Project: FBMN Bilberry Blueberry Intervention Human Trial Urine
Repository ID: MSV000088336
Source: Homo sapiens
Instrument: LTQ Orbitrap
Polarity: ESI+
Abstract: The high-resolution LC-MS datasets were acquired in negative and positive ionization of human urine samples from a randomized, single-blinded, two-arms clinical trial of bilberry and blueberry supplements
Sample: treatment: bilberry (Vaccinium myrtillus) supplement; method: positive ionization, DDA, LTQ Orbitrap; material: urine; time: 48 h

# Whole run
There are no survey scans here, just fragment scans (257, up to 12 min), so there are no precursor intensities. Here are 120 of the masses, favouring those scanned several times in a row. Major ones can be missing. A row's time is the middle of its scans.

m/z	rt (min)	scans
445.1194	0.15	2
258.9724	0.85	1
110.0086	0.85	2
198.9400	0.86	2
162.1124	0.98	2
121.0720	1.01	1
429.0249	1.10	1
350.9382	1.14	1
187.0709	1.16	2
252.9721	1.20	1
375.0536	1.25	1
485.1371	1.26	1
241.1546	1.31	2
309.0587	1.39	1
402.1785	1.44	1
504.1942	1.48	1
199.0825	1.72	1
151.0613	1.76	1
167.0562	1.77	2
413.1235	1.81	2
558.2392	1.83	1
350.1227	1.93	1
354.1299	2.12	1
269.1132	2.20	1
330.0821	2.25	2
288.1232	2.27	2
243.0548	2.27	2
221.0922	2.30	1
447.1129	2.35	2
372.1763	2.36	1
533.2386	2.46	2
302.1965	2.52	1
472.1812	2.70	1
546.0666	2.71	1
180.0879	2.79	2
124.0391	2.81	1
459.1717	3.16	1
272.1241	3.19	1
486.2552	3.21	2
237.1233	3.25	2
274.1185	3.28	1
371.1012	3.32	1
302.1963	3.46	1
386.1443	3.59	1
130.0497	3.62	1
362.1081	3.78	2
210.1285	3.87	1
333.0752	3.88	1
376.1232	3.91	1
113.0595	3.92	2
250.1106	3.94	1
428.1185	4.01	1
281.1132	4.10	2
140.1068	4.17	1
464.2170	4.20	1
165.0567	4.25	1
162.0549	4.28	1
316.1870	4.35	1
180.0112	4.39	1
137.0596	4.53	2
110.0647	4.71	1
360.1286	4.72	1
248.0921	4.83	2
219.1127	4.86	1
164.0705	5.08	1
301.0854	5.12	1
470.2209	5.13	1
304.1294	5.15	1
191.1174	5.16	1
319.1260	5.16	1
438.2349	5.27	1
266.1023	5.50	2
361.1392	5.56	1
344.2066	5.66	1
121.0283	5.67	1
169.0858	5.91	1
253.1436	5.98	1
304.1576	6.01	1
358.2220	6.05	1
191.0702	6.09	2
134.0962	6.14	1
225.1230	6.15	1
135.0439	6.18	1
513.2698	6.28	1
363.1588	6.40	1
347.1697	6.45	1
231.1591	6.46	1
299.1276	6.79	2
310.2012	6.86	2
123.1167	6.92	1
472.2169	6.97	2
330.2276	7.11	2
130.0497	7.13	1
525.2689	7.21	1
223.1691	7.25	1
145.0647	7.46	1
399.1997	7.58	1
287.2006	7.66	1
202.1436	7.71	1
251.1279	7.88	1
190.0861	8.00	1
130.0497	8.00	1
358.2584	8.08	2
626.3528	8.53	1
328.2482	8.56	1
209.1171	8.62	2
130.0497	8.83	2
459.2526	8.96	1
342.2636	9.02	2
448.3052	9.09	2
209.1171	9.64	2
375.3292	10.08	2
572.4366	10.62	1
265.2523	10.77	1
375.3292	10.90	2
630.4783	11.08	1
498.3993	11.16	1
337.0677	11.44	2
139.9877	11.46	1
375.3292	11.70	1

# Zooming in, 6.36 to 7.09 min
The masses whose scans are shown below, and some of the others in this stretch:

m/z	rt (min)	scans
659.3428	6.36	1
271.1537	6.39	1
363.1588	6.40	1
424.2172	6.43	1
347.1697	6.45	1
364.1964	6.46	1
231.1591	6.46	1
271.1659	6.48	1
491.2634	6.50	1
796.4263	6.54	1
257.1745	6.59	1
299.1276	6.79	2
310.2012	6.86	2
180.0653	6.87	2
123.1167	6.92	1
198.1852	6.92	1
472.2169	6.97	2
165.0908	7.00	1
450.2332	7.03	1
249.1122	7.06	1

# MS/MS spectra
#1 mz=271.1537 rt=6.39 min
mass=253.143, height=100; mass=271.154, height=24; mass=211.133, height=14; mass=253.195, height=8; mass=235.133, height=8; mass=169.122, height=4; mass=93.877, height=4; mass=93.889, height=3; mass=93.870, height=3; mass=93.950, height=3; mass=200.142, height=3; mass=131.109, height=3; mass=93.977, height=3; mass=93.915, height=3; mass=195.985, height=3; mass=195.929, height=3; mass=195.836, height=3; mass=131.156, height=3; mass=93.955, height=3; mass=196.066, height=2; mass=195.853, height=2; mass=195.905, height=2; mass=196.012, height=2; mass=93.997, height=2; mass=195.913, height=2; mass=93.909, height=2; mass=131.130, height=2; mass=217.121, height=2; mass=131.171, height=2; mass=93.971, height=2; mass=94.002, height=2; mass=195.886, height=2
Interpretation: Likely formula C14H22O5 ([M+H]+, ion C14H23O5+). (p = 0.76).
Ranked candidates for C14H22O5 [M+H]+:
  CC1CCC2CC(O)OC3OC4(C)CCC1C23OO4, p=13%
  CC1CCCCC2C(=O)CC(O)C(O)C2CC(=O)O1, p=4%
  not listed, p=83%
Peak formulas, by exact mass:
  m/z 271.154 C14H23O5+ (precursor)
  m/z 253.143 C14H21O4+
  m/z 235.133 C14H19O3+
  m/z 211.133 C12H19O3+
  m/z 169.122 C10H17O2+

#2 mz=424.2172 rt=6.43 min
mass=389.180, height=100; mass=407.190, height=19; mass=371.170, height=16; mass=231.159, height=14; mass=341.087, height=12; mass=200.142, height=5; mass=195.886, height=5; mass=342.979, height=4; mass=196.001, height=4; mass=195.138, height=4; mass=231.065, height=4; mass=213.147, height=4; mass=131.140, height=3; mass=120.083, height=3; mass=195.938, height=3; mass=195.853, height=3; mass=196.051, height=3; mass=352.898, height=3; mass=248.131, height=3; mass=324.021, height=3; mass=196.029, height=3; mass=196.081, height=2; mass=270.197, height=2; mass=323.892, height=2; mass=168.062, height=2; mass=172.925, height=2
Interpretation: Likely formula C18H30O10 ([M+NH4]+, ion C18H34NO10+). (p = 0.90).
Peak formulas, by exact mass:
  m/z 407.190 C18H31O10+
  m/z 389.180 C18H29O9+
  m/z 371.170 C18H27O8+
  m/z 231.159 C12H23O4+

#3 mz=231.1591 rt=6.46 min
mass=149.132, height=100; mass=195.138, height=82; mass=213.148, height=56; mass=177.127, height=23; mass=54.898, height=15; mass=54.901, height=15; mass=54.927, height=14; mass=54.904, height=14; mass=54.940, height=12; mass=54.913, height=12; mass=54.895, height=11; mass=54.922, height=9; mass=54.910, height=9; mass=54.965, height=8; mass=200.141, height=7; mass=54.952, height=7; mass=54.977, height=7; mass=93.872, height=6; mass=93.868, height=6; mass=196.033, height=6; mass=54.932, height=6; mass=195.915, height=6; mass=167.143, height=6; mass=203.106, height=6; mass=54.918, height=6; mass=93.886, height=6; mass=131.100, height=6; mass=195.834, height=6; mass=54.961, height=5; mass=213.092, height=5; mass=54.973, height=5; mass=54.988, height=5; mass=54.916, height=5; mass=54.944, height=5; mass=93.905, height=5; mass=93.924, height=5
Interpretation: Likely formula C12H22O4 ([M+H]+, ion C12H23O4+). (p = 0.90).
Ranked candidates for C12H22O4 [M+H]+:
  Dodecanedioic acid, O=C(O)CCCCCCCCCCC(=O)O, p=15%
  5-(hydroxymethyl)-3-(1-hydroxy-5-methylhexyl)oxolan-2-one, CC(C)CCCC(O)C1CC(CO)OC1=O, p=7%
  Virginiamycin butanolide D, CCCCCCC(O)C1C(=O)OCC1CO, p=4%
  not listed, p=74%
Peak formulas, by exact mass:
  m/z 213.148 C12H21O3+
  m/z 195.138 C12H19O2+
  m/z 177.127 C12H17O+
  m/z 167.143 C11H19O+
  m/z 149.132 C11H17+

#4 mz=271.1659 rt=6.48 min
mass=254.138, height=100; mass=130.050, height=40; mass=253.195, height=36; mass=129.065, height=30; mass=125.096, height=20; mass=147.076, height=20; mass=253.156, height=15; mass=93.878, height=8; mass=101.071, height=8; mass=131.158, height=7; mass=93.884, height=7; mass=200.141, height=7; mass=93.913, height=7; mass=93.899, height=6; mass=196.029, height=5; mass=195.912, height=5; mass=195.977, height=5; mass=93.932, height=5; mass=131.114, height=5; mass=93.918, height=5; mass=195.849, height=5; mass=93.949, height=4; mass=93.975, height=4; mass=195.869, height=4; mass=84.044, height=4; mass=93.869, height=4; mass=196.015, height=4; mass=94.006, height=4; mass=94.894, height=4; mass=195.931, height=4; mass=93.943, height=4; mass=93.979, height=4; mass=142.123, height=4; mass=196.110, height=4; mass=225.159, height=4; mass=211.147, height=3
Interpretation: A weak lead: FA 8:1 amide of glutamine, C13H22N2O4, [M+H]+. (p = 0.69).
Peak formulas, by exact mass:
  m/z 254.138 C13H20NO4+
  m/z 147.076 C5H11N2O3+
  m/z 130.050 C5H8NO3+
  m/z 129.065 C5H9N2O2+
  m/z 125.096 C8H13O+
  m/z 101.071 C4H9N2O+
  m/z 84.044 C4H6NO+

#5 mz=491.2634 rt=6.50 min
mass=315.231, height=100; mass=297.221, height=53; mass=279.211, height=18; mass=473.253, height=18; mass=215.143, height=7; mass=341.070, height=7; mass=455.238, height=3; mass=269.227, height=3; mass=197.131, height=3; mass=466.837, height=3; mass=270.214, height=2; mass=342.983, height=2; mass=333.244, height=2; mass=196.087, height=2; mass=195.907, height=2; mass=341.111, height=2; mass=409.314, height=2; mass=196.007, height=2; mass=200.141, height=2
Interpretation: The ion is C27H39O8+. (p = 0.99).
Peak formulas, by exact mass:
  m/z 473.253 C27H37O7+
  m/z 315.231 C21H31O2+
  m/z 297.221 C21H29O+
  m/z 279.211 C21H27+
  m/z 215.143 C15H19O+

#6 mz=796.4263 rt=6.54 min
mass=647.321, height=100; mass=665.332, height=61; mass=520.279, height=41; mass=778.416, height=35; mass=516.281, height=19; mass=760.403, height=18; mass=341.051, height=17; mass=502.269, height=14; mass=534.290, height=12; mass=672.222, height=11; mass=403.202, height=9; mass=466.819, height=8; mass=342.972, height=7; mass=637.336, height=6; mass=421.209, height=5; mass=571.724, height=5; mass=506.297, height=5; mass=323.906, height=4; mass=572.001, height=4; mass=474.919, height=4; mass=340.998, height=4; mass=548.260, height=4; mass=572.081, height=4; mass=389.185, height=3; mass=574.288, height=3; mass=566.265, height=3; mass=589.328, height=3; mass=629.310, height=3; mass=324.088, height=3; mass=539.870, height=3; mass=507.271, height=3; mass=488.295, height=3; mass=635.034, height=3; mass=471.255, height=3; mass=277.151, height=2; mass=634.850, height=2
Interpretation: Precursor loses H2O to 778.416, 2 H2O to 760.403.

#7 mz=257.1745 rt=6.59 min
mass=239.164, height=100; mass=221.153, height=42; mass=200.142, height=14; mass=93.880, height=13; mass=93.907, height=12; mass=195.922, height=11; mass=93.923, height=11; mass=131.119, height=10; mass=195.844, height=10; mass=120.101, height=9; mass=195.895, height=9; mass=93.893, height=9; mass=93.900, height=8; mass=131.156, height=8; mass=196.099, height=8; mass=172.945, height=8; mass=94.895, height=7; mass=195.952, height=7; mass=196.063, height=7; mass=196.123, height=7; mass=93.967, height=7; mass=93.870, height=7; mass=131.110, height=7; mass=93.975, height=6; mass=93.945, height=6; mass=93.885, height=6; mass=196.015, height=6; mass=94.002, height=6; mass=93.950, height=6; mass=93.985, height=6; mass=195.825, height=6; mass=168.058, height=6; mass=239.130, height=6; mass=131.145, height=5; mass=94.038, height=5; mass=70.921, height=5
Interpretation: Likely formula C14H24O4 ([M+H]+, ion C14H25O4+). (p = 0.72).
Peak formulas, by exact mass:
  m/z 239.164 C14H23O3+
  m/z 221.153 C14H21O2+

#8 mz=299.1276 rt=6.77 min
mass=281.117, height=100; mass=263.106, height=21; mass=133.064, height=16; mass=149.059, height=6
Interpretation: Tentatively Enterolactone, O=C1OCC(Cc2cccc(O)c2)C1Cc1cccc(O)c1 (C18H18O4, [M+H]+). (p = 0.60).
Ranked candidates for C18H18O4 [M+H]+:
  Enterolactone, O=C1OCC(Cc2cccc(O)c2)C1Cc1cccc(O)c1, p=60%
  2-[4-(2-carboxyphenyl)butyl]benzoic acid, O=C(O)c1ccccc1CCCCc1ccccc1C(=O)O, p=4%
  not listed, p=36%
Peak formulas, by exact mass:
  m/z 281.117 C18H17O3+
  m/z 263.106 C18H15O2+
  m/z 149.059 C9H9O2+
  m/z 133.064 C9H9O+

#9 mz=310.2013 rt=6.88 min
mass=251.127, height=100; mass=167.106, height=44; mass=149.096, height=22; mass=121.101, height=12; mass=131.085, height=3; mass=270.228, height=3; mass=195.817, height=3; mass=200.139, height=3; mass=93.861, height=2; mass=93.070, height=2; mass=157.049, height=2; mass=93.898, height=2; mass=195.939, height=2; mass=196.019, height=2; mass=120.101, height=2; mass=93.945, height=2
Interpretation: The ion is C17H28NO4+. (p = 0.99).
Peak formulas, by exact mass:
  m/z 251.127 C14H19O4+
  m/z 167.106 C10H15O2+
  m/z 149.096 C10H13O+
  m/z 121.101 C9H13+

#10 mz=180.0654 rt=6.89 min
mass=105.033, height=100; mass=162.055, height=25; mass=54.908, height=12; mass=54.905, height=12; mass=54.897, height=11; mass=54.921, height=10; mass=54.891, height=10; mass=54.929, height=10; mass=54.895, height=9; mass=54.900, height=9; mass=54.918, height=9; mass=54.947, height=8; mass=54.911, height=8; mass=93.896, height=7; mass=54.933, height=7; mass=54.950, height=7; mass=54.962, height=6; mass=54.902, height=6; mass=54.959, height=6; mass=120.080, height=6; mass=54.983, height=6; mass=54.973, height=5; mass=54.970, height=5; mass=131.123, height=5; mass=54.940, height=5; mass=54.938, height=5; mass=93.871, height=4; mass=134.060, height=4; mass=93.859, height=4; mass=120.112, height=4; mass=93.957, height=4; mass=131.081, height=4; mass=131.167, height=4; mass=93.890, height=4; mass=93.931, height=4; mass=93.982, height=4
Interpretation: [M+H]+ of C9H9NO3; probably Hippuric acid, O=C(O)CNC(=O)c1ccccc1 or a near isomer. (p = 0.76). Class: Benzene and substituted derivatives.
Ranked candidates for C9H9NO3 [M+H]+:
  Hippuric acid, O=C(O)CNC(=O)c1ccccc1, p=36%
  not listed, p=64%
Peak formulas, by exact mass:
  m/z 162.055 C9H8NO2+
  m/z 134.060 C8H8NO+
  m/z 105.033 C7H5O+

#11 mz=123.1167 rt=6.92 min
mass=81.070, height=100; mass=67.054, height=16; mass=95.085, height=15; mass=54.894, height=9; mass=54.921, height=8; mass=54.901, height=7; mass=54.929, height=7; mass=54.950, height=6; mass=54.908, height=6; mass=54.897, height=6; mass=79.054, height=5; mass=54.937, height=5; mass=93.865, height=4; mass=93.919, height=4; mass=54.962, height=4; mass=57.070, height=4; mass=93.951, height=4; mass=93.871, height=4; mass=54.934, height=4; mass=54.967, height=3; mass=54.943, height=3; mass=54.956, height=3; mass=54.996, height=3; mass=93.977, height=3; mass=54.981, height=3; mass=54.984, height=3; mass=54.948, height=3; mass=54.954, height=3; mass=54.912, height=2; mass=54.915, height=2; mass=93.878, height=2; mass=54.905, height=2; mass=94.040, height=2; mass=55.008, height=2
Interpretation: The ion is C9H15+. (p = 1.00).
Peak formulas, by exact mass:
  m/z 95.085 C7H11+
  m/z 81.070 C6H9+
  m/z 79.054 C6H7+
  m/z 67.054 C5H7+

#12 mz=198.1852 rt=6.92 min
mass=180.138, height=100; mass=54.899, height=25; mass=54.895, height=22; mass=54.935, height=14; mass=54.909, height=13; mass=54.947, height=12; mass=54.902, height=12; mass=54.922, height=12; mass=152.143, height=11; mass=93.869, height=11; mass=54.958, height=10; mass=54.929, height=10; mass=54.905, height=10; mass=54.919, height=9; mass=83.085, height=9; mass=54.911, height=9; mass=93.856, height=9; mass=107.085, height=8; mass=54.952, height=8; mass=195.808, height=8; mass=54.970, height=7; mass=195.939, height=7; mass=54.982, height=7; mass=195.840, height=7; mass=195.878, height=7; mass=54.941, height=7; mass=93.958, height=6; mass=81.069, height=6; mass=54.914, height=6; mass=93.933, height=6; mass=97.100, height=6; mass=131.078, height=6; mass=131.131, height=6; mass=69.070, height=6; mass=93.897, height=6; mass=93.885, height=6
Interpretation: Best ion formula, uncertain: C12H24NO+. Some main peaks are unassigned, so the spectrum may be mixed.

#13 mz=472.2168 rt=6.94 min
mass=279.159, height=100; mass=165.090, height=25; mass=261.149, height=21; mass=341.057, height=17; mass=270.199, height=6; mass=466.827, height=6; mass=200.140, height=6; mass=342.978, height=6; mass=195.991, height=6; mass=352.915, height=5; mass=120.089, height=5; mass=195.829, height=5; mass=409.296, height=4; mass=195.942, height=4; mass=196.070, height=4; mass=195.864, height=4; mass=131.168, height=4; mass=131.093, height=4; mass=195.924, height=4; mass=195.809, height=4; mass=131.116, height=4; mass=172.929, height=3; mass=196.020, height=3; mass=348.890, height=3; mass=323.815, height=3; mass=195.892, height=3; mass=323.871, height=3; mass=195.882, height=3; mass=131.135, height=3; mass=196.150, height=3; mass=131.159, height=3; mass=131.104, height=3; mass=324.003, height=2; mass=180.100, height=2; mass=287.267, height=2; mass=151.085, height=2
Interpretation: Likely formula C22H30O10 ([M+NH4]+, ion C22H34NO10+). (p = 0.82).
Ranked candidates for C22H30O10 [M+NH4]+:
  alpha-CEHC glucuronide, Cc1c(C)c2c(c(C)c1OC1OC(C(=O)O)C(O)C(O)C1O)CCC(C)(CCC(=O)O)O2, p=11%
  not listed, p=89%
Peak formulas, by exact mass:
  m/z 279.159 C16H23O4+
  m/z 261.149 C16H21O3+
  m/z 165.090 C10H13O2+

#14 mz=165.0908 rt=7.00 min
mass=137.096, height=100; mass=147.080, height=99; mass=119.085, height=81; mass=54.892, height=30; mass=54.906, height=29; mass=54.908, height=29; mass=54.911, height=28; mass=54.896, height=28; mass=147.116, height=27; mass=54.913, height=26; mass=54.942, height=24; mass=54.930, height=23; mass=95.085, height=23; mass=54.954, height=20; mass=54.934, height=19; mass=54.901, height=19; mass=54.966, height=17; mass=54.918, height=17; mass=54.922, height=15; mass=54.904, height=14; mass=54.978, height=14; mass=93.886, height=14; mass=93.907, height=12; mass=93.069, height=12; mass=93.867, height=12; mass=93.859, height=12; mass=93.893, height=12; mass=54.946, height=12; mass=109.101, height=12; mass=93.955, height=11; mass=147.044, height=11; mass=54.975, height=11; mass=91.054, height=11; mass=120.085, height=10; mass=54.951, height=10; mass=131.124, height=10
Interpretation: The ion is C10H13O2+. Some main peaks are unassigned, so the spectrum may be mixed.

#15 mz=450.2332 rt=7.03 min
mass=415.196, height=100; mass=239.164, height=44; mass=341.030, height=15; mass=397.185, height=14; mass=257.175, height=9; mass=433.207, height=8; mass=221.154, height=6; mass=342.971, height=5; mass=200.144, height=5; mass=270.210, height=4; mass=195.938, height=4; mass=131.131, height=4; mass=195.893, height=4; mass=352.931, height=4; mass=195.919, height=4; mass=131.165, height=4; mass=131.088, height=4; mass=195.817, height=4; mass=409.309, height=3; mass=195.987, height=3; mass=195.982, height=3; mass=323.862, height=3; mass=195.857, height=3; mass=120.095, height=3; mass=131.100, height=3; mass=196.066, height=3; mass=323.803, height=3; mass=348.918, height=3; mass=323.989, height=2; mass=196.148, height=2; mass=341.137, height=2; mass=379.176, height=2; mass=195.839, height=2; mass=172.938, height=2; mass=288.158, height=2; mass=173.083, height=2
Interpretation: Ranked ion formulas (unconfirmed): C20H36NO10+ 0.89. The first would be C20H32O10 as [M+NH4]+. Assuming C20H36NO10+: assigned ions: 433.207 C20H33O10+, 415.196 C20H31O9+, 397.185 C20H29O8+, 257.175 C14H25O4+, 239.164 C14H23O3+, 221.154 C14H21O2+, 200.144 C14H18N+. Precursor loses H2O + NH3 to 415.196.

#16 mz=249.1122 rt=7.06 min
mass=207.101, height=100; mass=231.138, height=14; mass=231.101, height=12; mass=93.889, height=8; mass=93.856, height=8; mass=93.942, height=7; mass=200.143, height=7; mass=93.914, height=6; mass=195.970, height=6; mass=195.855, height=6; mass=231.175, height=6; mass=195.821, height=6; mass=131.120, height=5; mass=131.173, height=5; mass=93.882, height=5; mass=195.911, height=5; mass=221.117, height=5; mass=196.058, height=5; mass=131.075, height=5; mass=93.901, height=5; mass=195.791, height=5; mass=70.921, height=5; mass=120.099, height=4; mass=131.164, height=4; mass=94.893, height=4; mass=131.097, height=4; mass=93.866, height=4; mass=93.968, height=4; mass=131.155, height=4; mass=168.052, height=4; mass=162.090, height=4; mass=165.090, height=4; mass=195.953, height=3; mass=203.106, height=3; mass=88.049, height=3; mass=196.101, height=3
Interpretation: The ion is C14H17O4+. (p = 0.95).
Peak formulas, by exact mass:
  m/z 231.101 C14H15O3+
  m/z 221.117 C13H17O3+
  m/z 207.101 C12H15O3+

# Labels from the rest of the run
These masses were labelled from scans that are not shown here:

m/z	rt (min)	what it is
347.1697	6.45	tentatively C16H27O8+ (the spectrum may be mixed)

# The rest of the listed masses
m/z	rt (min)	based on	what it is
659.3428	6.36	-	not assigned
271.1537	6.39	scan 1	probably C14H22O5 [M+H]+
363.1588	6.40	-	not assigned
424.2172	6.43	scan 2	probably C18H30O10 [M+NH4]+
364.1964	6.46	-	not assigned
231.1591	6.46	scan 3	probably C12H22O4 [M+H]+
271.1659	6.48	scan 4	tentatively FA 8:1 amide of glutamine, C13H22N2O4 [M+H]+
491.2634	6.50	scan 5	C27H39O8+
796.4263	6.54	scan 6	not assigned
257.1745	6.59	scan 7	probably C14H24O4 [M+H]+
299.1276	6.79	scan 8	tentatively Enterolactone, C18H18O4 [M+H]+
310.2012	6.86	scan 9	C17H28NO4+
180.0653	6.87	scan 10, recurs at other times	likely Hippuric acid or an isomer, C9H9NO3 [M+H]+ (perhaps background, or a peak's tail)
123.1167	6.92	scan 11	C9H15+
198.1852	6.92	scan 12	tentatively C12H24NO+ (the spectrum may be mixed)
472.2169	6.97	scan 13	probably C22H30O10 [M+NH4]+
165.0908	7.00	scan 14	probably C10H13O2+ (the spectrum may be mixed)
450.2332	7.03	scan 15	not assigned
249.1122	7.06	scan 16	C14H17O4+